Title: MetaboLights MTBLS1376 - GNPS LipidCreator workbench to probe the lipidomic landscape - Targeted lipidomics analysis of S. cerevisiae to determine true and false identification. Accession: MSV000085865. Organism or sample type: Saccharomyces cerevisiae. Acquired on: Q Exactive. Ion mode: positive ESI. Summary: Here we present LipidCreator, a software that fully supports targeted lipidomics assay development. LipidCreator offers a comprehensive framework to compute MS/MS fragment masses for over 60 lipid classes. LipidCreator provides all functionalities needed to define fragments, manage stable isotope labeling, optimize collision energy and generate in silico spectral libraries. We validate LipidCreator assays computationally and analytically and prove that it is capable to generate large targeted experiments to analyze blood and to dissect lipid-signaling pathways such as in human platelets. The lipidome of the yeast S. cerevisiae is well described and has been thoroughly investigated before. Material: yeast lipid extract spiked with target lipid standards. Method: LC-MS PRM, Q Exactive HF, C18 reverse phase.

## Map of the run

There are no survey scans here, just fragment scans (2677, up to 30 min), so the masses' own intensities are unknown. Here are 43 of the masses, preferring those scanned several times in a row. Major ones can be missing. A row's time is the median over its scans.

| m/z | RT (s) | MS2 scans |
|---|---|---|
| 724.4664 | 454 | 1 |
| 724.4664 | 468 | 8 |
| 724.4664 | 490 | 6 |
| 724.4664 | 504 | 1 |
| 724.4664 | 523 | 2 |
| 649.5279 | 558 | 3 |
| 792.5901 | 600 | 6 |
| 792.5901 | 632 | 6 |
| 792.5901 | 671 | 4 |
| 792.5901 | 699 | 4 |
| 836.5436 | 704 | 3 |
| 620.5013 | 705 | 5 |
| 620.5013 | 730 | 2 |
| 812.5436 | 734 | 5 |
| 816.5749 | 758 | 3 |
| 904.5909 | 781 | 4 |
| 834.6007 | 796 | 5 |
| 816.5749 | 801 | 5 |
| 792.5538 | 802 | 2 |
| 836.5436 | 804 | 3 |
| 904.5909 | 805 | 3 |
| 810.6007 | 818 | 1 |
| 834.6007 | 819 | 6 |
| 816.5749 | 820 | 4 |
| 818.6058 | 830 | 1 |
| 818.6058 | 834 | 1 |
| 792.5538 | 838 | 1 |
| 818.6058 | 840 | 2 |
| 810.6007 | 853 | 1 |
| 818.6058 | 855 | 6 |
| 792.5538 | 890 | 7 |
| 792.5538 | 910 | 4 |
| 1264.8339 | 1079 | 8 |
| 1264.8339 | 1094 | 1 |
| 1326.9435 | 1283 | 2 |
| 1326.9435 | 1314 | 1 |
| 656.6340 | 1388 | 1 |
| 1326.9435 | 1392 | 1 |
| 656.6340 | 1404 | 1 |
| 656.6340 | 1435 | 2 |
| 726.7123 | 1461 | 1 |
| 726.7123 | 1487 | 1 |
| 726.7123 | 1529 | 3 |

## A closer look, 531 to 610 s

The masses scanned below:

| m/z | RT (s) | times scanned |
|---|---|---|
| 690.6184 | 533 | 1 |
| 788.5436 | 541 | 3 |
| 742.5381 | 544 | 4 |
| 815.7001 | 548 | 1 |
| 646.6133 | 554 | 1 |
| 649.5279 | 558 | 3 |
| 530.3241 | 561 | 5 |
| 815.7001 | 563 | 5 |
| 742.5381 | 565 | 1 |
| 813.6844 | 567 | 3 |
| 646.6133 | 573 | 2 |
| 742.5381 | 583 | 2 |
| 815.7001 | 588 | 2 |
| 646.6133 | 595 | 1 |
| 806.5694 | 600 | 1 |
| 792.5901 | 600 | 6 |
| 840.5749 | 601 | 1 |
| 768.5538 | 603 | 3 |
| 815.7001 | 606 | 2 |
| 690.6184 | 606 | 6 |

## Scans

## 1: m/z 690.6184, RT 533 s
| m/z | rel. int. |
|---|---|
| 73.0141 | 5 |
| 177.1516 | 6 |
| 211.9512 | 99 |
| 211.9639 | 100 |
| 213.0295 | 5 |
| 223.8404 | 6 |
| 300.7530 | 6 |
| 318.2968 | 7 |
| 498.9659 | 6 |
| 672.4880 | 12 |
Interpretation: Reads as inorganic or metal-containing ion. A better scan would help confirm this.

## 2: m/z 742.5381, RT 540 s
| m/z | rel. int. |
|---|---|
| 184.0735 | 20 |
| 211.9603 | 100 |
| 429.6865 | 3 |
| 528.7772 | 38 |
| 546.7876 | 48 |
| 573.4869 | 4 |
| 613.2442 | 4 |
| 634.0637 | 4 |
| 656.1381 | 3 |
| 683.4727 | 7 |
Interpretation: Ion formula probably C41H77NO8P+. A better scan would help confirm this.

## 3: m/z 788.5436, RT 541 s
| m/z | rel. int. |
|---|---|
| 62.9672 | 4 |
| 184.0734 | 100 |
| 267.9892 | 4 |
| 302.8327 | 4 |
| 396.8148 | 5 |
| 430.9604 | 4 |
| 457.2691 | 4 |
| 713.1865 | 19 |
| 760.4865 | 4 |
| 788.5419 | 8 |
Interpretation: Likely formula C42H78NO10P ([M+H]+, ion C42H79NO10P+). Class: Glycerophospholipids.

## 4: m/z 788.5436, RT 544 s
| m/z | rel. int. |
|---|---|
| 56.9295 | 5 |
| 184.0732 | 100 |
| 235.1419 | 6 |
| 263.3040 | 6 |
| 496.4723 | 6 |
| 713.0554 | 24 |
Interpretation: Ion formula C42H79NO10P+; adduct and structure open.

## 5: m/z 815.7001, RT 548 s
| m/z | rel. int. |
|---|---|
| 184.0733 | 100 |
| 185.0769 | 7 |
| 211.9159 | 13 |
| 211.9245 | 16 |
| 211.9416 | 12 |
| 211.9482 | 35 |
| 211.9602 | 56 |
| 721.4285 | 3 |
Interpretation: Lipid: SM 42:1;O2 (C47H95N2O6P, [M+H]+). Sum composition; the individual chains are not resolved.

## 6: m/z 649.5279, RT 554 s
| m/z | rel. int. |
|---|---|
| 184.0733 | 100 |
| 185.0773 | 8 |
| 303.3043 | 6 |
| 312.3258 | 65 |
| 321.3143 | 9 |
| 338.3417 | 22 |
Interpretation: [M+H]+ of SM 30:0;O2, C35H73N2O6P (rule-based lipid annotation). Sum composition; the individual chains are not resolved.

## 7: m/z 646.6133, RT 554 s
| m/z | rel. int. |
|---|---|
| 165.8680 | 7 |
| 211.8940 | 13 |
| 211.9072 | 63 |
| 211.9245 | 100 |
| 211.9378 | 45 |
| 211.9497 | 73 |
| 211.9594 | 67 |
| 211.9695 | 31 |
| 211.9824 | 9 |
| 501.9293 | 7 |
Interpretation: Reads as inorganic or metal-containing ion.

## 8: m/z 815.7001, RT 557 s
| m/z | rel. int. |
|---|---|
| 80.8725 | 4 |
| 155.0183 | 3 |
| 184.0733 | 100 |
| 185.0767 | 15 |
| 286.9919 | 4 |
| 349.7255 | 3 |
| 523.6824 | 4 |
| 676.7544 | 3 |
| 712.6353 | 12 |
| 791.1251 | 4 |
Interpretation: SM 42:1;O2, C47H95N2O6P, [M+H]+; sphingomyelin by its class-specific fragments. Only the total of carbons and double bonds is known.

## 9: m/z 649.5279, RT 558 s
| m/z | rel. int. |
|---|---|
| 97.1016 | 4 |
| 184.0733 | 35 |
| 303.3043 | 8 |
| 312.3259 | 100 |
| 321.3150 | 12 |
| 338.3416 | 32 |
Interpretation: Likely formula C35H73N2O6P ([M+H]+, ion C35H74N2O6P+).

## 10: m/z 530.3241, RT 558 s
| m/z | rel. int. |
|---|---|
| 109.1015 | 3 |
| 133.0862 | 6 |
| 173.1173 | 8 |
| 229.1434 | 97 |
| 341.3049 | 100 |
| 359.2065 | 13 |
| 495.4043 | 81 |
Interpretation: Low-mass fragments fit 173.1173 C9H17O3+, 133.0862 C6H13O3+. Formula: undetermined. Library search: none.

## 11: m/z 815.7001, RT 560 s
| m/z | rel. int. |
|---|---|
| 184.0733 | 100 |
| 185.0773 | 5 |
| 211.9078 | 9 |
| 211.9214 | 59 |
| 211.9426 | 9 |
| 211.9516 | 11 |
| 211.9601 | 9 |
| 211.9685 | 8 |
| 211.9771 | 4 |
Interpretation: Level 3: SM 42:1;O2 | C47H95N2O6P | [M+H]+.

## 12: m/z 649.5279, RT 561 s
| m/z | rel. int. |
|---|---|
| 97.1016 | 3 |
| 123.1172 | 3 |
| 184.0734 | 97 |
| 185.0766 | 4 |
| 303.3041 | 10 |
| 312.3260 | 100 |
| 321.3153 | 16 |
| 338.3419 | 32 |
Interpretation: Fragments are those of a sphingomyelin. Mass fits SM 30:0;O2, C35H73N2O6P, as [M+H]+. Only the total of carbons and double bonds is known.

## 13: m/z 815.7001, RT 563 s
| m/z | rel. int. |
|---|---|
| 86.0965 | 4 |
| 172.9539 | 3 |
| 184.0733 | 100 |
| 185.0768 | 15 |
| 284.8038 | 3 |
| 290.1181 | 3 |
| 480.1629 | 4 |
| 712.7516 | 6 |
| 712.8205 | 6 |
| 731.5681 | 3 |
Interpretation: Level 3: SM 42:1;O2 | C47H95N2O6P | [M+H]+. Sum composition; the individual chains are not resolved.

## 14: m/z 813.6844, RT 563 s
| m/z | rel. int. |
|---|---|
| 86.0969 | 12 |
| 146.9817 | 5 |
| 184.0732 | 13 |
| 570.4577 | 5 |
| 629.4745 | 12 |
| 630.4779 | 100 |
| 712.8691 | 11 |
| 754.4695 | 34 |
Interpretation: Ion formula probably C47H94N2O6P+.

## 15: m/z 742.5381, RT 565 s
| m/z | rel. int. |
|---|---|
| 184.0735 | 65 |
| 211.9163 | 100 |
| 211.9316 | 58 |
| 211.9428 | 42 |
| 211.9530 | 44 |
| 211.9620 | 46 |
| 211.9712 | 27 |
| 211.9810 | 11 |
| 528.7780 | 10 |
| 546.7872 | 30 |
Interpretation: Ion formula probably C41H77NO8P+. The call may need more than this one scan. Much of the strong signal is not assigned to this ion.

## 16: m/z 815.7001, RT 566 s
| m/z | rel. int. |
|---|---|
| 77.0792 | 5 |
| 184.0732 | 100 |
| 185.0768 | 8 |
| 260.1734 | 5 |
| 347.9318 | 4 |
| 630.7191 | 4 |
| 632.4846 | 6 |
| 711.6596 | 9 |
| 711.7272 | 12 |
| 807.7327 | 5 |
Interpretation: Fragments are those of a sphingomyelin. Mass fits SM 42:1;O2, C47H95N2O6P, as [M+H]+.

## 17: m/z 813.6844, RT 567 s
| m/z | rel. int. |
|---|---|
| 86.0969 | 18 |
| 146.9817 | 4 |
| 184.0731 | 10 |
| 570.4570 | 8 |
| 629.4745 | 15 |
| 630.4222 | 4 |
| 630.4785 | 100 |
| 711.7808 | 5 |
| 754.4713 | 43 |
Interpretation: Ion formula probably C47H94N2O6P+.

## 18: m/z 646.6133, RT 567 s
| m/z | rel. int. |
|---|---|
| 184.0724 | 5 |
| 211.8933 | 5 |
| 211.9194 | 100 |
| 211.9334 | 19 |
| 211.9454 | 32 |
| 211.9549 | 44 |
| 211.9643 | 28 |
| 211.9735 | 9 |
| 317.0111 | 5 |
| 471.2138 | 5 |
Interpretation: Reads as inorganic or metal-containing ion.

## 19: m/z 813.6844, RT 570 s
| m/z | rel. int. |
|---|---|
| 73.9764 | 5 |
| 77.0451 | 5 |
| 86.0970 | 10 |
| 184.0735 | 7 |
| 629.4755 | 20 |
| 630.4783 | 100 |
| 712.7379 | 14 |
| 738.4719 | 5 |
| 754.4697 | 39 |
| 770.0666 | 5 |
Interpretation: Ion formula probably C47H94N2O6P+.

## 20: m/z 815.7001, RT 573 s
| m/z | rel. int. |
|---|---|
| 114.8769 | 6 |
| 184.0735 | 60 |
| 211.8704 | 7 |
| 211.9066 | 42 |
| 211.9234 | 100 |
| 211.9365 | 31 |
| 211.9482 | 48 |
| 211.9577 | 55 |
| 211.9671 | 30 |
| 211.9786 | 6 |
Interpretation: SM 42:1;O2, C47H95N2O6P, [M+H]+; sphingomyelin by its class-specific fragments.

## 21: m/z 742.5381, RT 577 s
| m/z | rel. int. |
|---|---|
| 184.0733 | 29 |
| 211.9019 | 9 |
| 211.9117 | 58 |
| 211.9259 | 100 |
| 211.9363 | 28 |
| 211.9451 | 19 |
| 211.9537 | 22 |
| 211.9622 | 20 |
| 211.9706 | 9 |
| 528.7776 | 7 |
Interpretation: Ion formula probably C41H77NO8P+. A better scan would help confirm this. Much of the strong signal is not assigned to this ion.

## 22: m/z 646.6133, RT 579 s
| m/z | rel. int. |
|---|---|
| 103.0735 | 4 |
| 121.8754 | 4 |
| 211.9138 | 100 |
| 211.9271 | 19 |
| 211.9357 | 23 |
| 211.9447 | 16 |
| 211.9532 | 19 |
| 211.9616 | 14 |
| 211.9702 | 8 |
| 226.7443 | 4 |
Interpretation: Reads as inorganic or metal-containing ion. A better scan would help confirm this.

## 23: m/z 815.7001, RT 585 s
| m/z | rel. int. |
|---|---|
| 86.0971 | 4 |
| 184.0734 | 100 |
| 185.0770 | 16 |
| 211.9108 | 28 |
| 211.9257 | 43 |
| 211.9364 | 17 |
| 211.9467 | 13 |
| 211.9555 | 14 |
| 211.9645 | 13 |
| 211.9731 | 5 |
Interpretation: Fragments are those of a sphingomyelin. Mass fits SM 42:1;O2, C47H95N2O6P, as [M+H]+.

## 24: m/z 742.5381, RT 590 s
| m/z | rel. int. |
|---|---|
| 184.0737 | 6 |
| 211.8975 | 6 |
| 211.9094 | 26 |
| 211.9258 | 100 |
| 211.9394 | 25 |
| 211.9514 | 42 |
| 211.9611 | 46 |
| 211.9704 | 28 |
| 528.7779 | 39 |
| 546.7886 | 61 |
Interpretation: Ion formula probably C41H77NO8P+. A better scan would help confirm this. Much of the strong signal is not assigned to this ion.

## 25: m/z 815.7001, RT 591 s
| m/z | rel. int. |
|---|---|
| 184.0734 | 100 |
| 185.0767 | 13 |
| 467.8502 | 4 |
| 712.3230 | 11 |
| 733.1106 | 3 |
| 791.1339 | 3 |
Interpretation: [M+H]+ of SM 42:1;O2, C47H95N2O6P (rule-based lipid annotation).

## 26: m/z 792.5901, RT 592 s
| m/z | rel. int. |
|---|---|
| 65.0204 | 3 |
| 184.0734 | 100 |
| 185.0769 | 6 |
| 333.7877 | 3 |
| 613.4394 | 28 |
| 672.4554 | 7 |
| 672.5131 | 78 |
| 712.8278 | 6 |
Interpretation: [M+H]+ of PC O-38:6, C46H82NO7P (rule-based lipid annotation). Sum composition; the individual chains are not resolved.

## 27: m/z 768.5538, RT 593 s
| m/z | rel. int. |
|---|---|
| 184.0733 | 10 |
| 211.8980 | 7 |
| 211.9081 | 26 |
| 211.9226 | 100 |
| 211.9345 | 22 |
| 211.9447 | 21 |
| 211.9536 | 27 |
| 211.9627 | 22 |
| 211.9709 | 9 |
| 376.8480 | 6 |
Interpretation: Ion formula probably C43H79NO8P+. Much of the strong signal is not assigned to this ion.

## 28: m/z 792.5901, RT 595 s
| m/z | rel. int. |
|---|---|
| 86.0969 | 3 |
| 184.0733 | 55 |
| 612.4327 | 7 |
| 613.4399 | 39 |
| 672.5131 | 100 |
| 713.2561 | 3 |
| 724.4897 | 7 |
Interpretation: Level 3: PC O-38:6 | C46H82NO7P | [M+H]+.

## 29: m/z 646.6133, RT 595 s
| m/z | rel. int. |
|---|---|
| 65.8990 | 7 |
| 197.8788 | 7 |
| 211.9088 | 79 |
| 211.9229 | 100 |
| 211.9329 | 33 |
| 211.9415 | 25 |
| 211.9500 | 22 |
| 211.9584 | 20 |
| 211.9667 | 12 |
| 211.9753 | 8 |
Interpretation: Reads as inorganic or metal-containing ion. A better scan would help confirm this.

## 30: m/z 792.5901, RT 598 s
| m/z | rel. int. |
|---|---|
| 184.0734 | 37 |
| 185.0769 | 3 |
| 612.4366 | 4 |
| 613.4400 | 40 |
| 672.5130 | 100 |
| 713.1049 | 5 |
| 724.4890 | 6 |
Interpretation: Likely formula C46H82NO7P ([M+H]+, ion C46H83NO7P+).

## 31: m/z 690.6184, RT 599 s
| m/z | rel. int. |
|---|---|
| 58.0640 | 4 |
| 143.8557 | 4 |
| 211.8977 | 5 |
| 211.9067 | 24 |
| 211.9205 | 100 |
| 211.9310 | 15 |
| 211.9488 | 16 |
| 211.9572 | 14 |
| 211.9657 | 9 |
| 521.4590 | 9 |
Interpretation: Reads as inorganic or metal-containing ion.

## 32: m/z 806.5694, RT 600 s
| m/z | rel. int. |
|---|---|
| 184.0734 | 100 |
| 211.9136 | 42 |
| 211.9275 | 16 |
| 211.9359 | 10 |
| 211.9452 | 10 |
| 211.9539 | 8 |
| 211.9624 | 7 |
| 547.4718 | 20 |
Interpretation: phosphatidylcholine; PC 38:6; C46H80NO8P; [M+H]+. Only the total of carbons and double bonds is known.

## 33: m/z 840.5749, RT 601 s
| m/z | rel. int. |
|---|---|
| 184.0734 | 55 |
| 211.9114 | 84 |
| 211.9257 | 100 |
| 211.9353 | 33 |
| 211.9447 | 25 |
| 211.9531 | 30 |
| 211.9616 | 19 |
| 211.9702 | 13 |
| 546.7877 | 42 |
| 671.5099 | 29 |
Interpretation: Ion formula probably C46H83NO10P+. Much of the strong signal is not assigned to this ion.

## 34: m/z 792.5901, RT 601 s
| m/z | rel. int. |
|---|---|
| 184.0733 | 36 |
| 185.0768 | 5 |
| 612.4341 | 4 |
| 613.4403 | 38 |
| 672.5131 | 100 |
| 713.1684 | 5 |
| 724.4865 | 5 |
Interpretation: Likely formula C46H82NO7P ([M+H]+, ion C46H83NO7P+). Class: Glycerophospholipids.

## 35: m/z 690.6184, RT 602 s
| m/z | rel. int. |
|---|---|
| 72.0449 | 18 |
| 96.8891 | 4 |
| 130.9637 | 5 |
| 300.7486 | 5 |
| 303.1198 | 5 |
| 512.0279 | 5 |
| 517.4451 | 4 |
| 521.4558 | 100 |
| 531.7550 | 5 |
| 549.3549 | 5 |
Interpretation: Reads as inorganic or metal-containing ion. A better scan would help confirm this.

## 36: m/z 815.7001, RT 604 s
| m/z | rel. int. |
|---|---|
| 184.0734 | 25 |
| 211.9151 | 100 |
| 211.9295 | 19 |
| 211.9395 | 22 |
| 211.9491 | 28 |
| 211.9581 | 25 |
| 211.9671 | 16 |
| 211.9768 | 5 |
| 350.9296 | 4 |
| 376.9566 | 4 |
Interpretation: Ion formula C47H96N2O6P+; adduct and structure open. Much of the strong signal is not assigned to this ion.

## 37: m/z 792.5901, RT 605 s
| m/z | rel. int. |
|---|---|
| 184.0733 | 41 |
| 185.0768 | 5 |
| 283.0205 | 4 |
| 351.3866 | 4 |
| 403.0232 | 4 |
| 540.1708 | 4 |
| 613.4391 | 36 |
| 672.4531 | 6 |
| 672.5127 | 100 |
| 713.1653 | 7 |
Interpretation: Likely formula C46H82NO7P ([M+H]+, ion C46H83NO7P+). Class: Glycerophospholipids.

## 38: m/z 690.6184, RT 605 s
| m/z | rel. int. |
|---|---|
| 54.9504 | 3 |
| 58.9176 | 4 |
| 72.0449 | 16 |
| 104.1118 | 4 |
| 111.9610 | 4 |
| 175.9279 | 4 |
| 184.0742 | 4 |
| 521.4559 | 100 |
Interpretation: Reads as inorganic or metal-containing ion. A better scan would help confirm this.

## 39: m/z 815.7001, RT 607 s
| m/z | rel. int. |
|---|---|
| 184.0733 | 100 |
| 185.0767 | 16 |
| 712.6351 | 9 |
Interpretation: Lipid: SM 42:1;O2 (C47H95N2O6P, [M+H]+). Sum composition; the individual chains are not resolved.

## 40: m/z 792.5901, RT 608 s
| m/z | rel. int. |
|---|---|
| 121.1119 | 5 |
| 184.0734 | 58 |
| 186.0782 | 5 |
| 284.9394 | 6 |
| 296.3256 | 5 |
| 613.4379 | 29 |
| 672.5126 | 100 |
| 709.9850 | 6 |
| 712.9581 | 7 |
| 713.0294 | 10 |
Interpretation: ether phosphatidylcholine; PC O-38:6; C46H82NO7P; [M+H]+.

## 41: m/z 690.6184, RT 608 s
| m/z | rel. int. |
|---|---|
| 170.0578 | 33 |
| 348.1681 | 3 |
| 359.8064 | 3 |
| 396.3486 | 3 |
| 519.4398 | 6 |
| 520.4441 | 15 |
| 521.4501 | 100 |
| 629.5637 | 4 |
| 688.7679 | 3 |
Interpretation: Reads as inorganic or metal-containing ion. A better scan would help confirm this.

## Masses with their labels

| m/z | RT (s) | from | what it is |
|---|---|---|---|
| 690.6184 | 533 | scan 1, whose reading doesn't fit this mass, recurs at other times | no label (perhaps background, or a peak's tail) |
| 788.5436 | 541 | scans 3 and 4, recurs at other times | probably C42H78NO10P [M+H]+ (perhaps background, or a peak's tail) |
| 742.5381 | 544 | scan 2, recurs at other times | tentatively C41H77NO8P+ (perhaps background, or a peak's tail) |
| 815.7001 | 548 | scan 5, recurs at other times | SM 42:1;O2, C47H95N2O6P [M+H]+ (perhaps background, or a peak's tail) |
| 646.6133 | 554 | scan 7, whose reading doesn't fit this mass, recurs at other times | no label (perhaps background, or a peak's tail) |
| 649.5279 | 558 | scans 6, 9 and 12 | SM 30:0;O2, C35H73N2O6P [M+H]+ |
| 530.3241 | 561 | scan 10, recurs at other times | no label (perhaps background, or a peak's tail) |
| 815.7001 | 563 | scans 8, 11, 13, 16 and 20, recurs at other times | SM 42:1;O2, C47H95N2O6P [M+H]+ (perhaps background, or a peak's tail) |
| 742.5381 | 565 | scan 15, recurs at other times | tentatively C41H77NO8P+ (the spectrum may be mixed) (perhaps background, or a peak's tail) |
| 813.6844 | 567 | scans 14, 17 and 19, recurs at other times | tentatively C47H94N2O6P+ (perhaps background, or a peak's tail) |
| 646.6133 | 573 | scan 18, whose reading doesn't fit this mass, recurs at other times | no label (perhaps background, or a peak's tail) |
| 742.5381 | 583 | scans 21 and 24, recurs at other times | tentatively C41H77NO8P+ (the spectrum may be mixed) (perhaps background, or a peak's tail) |
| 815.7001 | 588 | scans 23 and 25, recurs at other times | SM 42:1;O2, C47H95N2O6P [M+H]+ (perhaps background, or a peak's tail) |
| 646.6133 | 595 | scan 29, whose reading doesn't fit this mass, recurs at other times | no label (perhaps background, or a peak's tail) |
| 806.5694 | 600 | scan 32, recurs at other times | PC 38:6, C46H80NO8P [M+H]+ (perhaps background, or a peak's tail) |
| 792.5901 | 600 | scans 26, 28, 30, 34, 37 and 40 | PC O-38:6, C46H82NO7P [M+H]+ |
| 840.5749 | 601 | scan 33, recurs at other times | tentatively C46H83NO10P+ (the spectrum may be mixed) (perhaps background, or a peak's tail) |
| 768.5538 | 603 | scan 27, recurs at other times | tentatively C43H79NO8P+ (the spectrum may be mixed) (perhaps background, or a peak's tail) |
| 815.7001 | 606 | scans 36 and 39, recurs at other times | SM 42:1;O2, C47H95N2O6P [M+H]+ (perhaps background, or a peak's tail) |
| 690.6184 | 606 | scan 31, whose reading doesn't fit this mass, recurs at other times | no label (perhaps background, or a peak's tail) |